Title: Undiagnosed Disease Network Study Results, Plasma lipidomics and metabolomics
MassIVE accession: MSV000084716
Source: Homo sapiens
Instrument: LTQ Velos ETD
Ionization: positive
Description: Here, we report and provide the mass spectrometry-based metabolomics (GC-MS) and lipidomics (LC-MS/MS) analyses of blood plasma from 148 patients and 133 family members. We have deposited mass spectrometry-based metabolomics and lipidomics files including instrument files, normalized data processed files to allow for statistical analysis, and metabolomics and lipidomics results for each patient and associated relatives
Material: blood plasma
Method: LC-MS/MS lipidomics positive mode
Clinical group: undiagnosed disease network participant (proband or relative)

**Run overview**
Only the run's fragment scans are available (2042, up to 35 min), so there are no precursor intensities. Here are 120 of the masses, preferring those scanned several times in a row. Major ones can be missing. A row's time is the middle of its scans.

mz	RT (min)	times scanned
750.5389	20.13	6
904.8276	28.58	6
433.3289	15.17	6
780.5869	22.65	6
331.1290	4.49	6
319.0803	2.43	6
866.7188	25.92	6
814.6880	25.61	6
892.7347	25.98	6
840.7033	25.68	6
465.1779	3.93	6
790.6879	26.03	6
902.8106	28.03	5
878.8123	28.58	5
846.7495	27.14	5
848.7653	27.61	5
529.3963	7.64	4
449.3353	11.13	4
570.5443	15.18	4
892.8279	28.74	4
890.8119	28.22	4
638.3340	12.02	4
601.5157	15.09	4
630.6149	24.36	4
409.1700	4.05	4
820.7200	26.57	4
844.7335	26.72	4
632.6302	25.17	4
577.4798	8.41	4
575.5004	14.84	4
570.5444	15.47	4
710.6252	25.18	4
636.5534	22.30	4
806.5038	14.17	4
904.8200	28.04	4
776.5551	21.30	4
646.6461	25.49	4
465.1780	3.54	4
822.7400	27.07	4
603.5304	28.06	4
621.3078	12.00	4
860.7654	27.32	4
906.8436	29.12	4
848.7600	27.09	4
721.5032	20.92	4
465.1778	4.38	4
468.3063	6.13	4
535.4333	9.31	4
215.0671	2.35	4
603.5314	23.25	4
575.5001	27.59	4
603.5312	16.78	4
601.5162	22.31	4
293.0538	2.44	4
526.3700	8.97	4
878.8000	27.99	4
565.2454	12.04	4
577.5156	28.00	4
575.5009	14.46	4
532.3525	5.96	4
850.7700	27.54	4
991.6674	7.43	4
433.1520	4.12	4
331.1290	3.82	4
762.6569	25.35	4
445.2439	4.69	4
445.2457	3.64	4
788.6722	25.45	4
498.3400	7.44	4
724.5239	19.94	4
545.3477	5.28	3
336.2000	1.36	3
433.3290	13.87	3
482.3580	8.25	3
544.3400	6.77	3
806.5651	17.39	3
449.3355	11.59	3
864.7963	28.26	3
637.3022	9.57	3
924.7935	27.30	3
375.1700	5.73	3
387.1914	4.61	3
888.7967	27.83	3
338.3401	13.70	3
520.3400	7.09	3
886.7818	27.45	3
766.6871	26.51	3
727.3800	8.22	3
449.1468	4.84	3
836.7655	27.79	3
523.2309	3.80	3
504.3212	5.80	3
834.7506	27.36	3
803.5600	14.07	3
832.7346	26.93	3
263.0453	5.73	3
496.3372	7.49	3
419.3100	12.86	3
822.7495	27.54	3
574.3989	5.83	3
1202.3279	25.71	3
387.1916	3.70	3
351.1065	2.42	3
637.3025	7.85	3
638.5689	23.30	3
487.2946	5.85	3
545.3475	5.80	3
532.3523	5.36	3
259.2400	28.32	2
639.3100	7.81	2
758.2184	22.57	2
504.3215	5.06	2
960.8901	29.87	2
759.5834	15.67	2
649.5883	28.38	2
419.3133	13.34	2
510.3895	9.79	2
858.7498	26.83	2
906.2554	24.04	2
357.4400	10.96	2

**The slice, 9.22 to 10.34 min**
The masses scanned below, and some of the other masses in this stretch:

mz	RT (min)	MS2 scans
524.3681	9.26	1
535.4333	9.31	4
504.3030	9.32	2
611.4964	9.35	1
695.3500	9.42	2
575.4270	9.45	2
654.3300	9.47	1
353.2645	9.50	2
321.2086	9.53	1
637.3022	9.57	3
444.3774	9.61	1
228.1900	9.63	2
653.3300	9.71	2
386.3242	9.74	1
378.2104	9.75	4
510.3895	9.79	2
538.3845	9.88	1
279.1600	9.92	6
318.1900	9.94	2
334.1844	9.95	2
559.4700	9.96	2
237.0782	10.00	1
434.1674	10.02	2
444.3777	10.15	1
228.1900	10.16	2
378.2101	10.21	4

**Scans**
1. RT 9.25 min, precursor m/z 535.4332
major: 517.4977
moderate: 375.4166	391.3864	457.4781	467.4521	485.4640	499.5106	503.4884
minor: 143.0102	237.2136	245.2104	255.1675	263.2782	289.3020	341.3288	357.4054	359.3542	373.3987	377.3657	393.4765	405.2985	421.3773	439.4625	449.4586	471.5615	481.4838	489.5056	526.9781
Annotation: Tentative composition C33H59O5+. A better scan would help confirm this. Some main peaks are unassigned, so the spectrum may be mixed.

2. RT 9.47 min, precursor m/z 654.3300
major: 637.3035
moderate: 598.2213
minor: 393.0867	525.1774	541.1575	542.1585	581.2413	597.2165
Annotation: Ranked ion formulas (unconfirmed): C29H52NO15+, score 0.75; C42H44N3O4+, score 0.11. The first would be C29H48O15 as [M+NH4]+. Precursor loses NH3 to 637.3035.

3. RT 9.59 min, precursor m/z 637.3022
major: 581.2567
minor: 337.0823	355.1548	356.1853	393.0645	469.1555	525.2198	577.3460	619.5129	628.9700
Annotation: Ranked ion formulas (unconfirmed): C28H46N4NaO11+, score 0.12.

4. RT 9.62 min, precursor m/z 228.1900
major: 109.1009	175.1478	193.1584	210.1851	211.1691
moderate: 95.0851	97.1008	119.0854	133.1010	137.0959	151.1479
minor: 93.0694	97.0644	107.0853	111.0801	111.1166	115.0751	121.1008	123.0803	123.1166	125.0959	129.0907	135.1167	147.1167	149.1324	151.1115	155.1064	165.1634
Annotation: No annotation.

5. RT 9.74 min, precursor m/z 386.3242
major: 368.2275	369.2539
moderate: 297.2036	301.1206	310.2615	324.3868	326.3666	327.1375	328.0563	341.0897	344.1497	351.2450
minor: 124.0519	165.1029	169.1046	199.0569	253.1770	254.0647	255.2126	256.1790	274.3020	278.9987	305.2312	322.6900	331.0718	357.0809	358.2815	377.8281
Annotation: Tentative composition C22H44NO4+.

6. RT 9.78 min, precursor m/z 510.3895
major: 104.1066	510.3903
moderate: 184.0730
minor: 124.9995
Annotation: Likely the lipid LPC O-18:0 (C26H56NO6P, [M+H]+).
Assigned peaks: m/z 104.1066 C5H14NO+ | m/z 124.9995 C2H6O4P+ | m/z 184.0730 C5H15NO4P+ | m/z 510.3903 precursor

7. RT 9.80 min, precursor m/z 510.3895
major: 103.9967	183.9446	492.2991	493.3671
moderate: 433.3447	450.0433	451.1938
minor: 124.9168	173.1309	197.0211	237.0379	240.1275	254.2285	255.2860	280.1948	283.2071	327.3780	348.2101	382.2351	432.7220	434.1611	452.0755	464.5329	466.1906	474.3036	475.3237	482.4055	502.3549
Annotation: Composition C26H57NO6P+; not identified further. A better scan would help confirm this.

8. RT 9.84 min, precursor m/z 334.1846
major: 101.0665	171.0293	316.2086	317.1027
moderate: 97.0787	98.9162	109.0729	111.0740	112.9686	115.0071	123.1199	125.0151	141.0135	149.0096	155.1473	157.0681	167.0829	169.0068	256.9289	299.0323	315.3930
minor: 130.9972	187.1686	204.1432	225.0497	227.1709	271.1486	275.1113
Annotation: Composition C15H28NO7+; not identified further. A better scan would help confirm this. Some main peaks are unassigned, so the spectrum may be mixed.

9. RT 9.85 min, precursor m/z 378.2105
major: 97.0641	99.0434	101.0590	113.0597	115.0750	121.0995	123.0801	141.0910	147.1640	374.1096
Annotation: Tentative composition C17H32NO8+. This spectrum alone may not be enough to confirm it.
Assigned peaks: m/z 97.0641 C6H9O+ | m/z 99.0434 C5H7O2+ | m/z 101.0590 C5H9O2+ | m/z 113.0597 C6H9O2+ | m/z 115.0750 C6H11O2+ | m/z 123.0801 C8H11O+ | m/z 141.0910 C8H13O2+

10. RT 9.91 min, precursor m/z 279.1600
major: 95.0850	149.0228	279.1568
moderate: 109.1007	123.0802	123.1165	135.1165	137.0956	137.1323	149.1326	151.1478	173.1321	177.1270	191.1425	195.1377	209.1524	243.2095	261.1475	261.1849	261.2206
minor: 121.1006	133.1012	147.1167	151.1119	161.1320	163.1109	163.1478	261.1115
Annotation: Ranked ion formulas (unconfirmed): C13H27O4S+, score 0.65. The first would be C13H26O4S as [M+H]+. Under C13H27O4S+: peaks explained: 209.1524 C13H21O2+, 195.1377 C12H19O2+, 191.1425 C13H19O+, 177.1270 C12H17O+, 173.1321 C13H17+, 163.1478 C12H19+, 163.1109 C11H15O+, 161.1320 C12H17+, 151.1478 C11H19+, 151.1119 C10H15O+, 149.1326 C11H17+, 147.1167 C11H15+, 137.1323 C10H17+, 137.0956 C9H13O+, 135.1165 C10H15+, 133.1012 C10H13+, 123.1165 C9H15+, 123.0802 C8H11O+, 121.1006 C9H13+, 109.1007 C8H13+, 95.0850 C7H11+.

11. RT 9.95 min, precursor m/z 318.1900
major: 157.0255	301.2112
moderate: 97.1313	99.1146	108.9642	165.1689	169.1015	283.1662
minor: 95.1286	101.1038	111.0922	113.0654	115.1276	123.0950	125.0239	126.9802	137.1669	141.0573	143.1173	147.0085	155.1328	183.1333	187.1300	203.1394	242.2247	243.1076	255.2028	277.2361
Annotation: Composition C15H28NO6+; not identified further. A better scan would help confirm this. Some main peaks are unassigned, so the spectrum may be mixed.

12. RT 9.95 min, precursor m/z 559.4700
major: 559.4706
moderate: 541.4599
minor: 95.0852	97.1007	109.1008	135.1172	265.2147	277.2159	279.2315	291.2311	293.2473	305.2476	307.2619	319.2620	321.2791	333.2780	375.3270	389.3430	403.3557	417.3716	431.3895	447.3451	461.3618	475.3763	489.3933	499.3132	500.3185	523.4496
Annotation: Tentative composition C36H63O4+.
Assigned peaks: m/z 95.0852 C7H11+ | m/z 97.1007 C7H13+ | m/z 109.1008 C8H13+ | m/z 135.1172 C10H15+ | m/z 265.2147 C17H29O2+ | m/z 277.2159 C18H29O2+ | m/z 279.2315 C18H31O2+ | m/z 291.2311 C19H31O2+ | m/z 293.2473 C19H33O2+ | m/z 305.2476 C20H33O2+ | m/z 307.2619 C20H35O2+ | m/z 319.2620 C21H35O2+ | m/z 333.2780 C22H37O2+ | m/z 403.3557 C27H47O2+ | m/z 417.3716 C28H49O2+ | m/z 447.3451 C28H47O4+ | m/z 461.3618 C29H49O4+ | m/z 475.3763 C30H51O4+ | m/z 489.3933 C31H53O4+ | m/z 523.4496 C36H59O2+ | m/z 541.4599 C36H61O3+ | m/z 559.4706 precursor

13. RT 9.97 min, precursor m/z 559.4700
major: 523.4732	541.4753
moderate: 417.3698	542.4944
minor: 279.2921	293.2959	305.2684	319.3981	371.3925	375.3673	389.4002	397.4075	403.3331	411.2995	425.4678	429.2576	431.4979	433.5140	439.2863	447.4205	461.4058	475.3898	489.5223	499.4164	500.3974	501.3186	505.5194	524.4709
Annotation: Tentative composition C36H63O4+. A better scan would help confirm this.

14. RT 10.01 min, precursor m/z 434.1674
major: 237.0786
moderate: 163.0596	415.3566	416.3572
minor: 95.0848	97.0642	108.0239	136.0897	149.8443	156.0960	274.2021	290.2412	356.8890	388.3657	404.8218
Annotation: [M+H]+ of C22H25F2N3O2S; a weak lead is Lubeluzole, CN(c1nc2ccccc2s1)C1CCN(CC(O)COc2ccc(F)c(F)c2)CC1 or something close to it. A better scan would help confirm this.
Possible structures for C22H25F2N3O2S [M+H]+ (probability): Lubeluzole, CN(c1nc2ccccc2s1)C1CCN(CC(O)COc2ccc(F)c(F)c2)CC1, p=0.37 | something else, p=0.63
Assigned peaks: m/z 95.0848 C7H11+ | m/z 97.0642 C6H9O+ | m/z 108.0239 C6H3FN+ | m/z 136.0897 C4H14N3S+ | m/z 237.0786 C15H11NO2+•

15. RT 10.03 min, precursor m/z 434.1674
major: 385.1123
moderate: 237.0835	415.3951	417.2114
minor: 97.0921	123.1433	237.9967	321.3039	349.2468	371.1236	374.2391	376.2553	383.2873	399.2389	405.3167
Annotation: Tentative composition C22H26F2N3O2S+. A better scan would help confirm this. Some main peaks are unassigned, so the spectrum may be mixed.

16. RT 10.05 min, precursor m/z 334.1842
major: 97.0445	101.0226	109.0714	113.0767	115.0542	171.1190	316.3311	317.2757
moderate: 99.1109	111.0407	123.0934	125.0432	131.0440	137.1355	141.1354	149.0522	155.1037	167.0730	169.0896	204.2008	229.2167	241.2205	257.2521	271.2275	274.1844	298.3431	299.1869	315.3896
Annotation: Composition C15H28NO7+; not identified further. A better scan would help confirm this. Some main peaks are unassigned, so the spectrum may be mixed.

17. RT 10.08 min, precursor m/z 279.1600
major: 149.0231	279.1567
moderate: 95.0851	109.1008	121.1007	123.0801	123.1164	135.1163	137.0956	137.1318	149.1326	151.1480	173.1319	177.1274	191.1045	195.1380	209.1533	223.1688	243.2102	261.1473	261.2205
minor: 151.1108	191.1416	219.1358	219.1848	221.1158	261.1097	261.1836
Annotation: By mass alone: 173.1319 C13H17+, 151.1480 C11H19+, 149.1326 C11H17+, 137.1318 C10H17+, 137.0956 C9H13O+, 135.1163 C10H15+, 123.1164 C9H15+, 123.0801 C8H11O+, 121.1007 C9H13+, 109.1008 C8H13+, 95.0851 C7H11+.

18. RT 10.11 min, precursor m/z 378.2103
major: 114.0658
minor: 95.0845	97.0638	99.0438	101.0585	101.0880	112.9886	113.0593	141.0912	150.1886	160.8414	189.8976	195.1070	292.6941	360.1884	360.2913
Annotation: By mass alone: 114.0658 C4H8N3O+, 99.0438 C5H7O2+.

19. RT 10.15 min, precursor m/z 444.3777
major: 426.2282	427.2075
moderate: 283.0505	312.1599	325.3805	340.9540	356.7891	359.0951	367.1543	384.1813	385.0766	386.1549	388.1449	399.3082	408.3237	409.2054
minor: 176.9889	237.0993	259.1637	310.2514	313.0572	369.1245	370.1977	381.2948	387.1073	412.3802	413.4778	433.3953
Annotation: Reads as siloxane background ion. A better scan would help confirm this.

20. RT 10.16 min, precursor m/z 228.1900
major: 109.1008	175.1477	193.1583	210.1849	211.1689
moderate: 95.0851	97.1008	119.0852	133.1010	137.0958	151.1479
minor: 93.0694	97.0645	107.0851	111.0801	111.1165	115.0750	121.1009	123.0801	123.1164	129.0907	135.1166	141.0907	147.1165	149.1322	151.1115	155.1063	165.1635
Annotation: Unknown.

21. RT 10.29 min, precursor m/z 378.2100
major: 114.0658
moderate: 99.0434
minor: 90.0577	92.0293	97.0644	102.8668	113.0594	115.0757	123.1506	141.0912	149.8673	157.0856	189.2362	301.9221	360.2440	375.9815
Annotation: By mass alone: 114.0658 C4H8N3O+, 99.0434 C5H7O2+, 97.0644 C6H9O+.

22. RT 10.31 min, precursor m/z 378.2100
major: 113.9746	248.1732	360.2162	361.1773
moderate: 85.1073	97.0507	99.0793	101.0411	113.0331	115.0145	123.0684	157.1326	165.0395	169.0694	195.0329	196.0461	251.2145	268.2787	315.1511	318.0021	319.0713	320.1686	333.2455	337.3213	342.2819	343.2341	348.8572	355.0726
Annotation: By mass alone: 97.0507 C3H5N4+.

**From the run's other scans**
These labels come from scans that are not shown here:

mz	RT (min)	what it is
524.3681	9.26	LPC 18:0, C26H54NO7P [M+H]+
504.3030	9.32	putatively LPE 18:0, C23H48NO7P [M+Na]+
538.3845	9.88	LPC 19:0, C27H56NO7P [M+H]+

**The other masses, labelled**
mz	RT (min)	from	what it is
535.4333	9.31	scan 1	tentatively C33H59O5+ (the spectrum may be mixed)
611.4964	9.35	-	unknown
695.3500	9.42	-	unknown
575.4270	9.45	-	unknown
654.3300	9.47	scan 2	unknown
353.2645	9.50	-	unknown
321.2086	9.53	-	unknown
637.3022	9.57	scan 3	unknown
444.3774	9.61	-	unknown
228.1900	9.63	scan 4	unknown
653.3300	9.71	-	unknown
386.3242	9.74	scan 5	tentatively C22H44NO4+
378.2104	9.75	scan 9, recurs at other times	tentatively C17H32NO8+ (perhaps background, or a peak's tail)
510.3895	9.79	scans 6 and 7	likely LPC O-18:0, C26H56NO6P [M+H]+
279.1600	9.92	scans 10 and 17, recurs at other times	unknown (perhaps background, or a peak's tail)
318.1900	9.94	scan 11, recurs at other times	probably C15H28NO6+ (the spectrum may be mixed) (perhaps background, or a peak's tail)
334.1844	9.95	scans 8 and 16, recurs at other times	probably C15H28NO7+ (the spectrum may be mixed) (perhaps background, or a peak's tail)
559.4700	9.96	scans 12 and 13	tentatively C36H63O4+
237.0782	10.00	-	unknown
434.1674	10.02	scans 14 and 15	tentatively Lubeluzole or an isomer, C22H25F2N3O2S [M+H]+
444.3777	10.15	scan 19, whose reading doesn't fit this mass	unknown
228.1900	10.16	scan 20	unknown
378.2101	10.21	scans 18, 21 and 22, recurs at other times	unknown (perhaps background, or a peak's tail)